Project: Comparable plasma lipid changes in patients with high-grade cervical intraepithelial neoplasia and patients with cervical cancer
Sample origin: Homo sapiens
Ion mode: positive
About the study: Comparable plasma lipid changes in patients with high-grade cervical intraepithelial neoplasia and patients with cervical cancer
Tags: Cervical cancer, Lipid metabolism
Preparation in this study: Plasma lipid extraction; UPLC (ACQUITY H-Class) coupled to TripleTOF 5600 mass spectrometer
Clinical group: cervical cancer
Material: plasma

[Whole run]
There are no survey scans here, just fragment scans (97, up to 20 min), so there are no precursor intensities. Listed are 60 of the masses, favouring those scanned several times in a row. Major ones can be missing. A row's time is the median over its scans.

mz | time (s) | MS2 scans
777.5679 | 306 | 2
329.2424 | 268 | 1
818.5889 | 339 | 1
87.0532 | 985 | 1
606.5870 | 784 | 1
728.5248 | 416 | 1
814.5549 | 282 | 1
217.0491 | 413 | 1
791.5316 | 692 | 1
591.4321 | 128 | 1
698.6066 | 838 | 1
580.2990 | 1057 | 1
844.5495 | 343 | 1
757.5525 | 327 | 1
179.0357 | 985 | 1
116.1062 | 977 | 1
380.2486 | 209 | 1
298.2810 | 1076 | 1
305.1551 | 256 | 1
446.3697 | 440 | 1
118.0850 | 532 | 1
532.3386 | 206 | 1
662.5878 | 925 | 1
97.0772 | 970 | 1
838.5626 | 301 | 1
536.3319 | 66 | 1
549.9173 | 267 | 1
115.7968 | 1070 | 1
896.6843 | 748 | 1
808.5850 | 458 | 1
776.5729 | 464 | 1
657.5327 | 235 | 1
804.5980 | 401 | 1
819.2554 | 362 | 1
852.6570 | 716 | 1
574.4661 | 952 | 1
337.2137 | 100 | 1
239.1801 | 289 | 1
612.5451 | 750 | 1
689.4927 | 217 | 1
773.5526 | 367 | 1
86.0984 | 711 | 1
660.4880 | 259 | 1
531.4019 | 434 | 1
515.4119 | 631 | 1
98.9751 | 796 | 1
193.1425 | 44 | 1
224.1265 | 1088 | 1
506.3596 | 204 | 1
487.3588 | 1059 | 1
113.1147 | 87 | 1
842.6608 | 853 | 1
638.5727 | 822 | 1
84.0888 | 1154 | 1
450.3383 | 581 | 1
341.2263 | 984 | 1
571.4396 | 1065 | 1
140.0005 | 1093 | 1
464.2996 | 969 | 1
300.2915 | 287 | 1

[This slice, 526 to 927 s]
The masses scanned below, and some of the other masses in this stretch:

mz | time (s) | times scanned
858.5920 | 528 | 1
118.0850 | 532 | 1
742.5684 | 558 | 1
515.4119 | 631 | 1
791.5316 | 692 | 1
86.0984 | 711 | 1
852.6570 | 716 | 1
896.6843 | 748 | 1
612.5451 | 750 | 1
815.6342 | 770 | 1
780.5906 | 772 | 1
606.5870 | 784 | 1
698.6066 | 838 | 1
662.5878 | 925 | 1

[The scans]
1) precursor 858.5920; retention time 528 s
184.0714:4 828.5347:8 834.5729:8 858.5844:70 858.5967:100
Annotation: Tentative composition C50H85NO8P+.

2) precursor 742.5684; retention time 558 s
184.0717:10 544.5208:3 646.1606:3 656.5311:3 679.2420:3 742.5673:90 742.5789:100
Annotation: Likely formula C42H80NO7P ([M+H]+, ion C42H81NO7P+).
Annotated peaks:
  742.5789 C42H81NO7P+ (precursor)
  742.5673 C42H81NO7P+ (precursor)
  184.0717 C5H15NO4P+

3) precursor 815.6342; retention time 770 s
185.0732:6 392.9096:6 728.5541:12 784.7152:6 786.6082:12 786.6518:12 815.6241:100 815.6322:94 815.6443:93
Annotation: Tentative composition C45H88N2O8P+. A better scan would help confirm this.

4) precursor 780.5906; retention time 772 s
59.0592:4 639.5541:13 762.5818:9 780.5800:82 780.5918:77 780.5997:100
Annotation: Tentative composition C45H83NO7P+.

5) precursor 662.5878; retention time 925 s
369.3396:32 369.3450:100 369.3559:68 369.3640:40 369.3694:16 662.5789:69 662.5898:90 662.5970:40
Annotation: Composition C45H76NO2+; not identified further.

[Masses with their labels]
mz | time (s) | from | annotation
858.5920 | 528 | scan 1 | tentatively C50H85NO8P+
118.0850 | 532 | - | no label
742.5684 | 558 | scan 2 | probably C42H80NO7P [M+H]+
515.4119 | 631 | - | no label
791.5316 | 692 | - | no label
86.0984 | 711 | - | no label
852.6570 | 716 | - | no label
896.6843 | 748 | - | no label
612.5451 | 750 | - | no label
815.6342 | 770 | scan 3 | tentatively C45H88N2O8P+
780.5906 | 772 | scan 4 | tentatively C45H83NO7P+
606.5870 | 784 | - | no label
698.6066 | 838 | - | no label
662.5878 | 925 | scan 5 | probably C45H76NO2+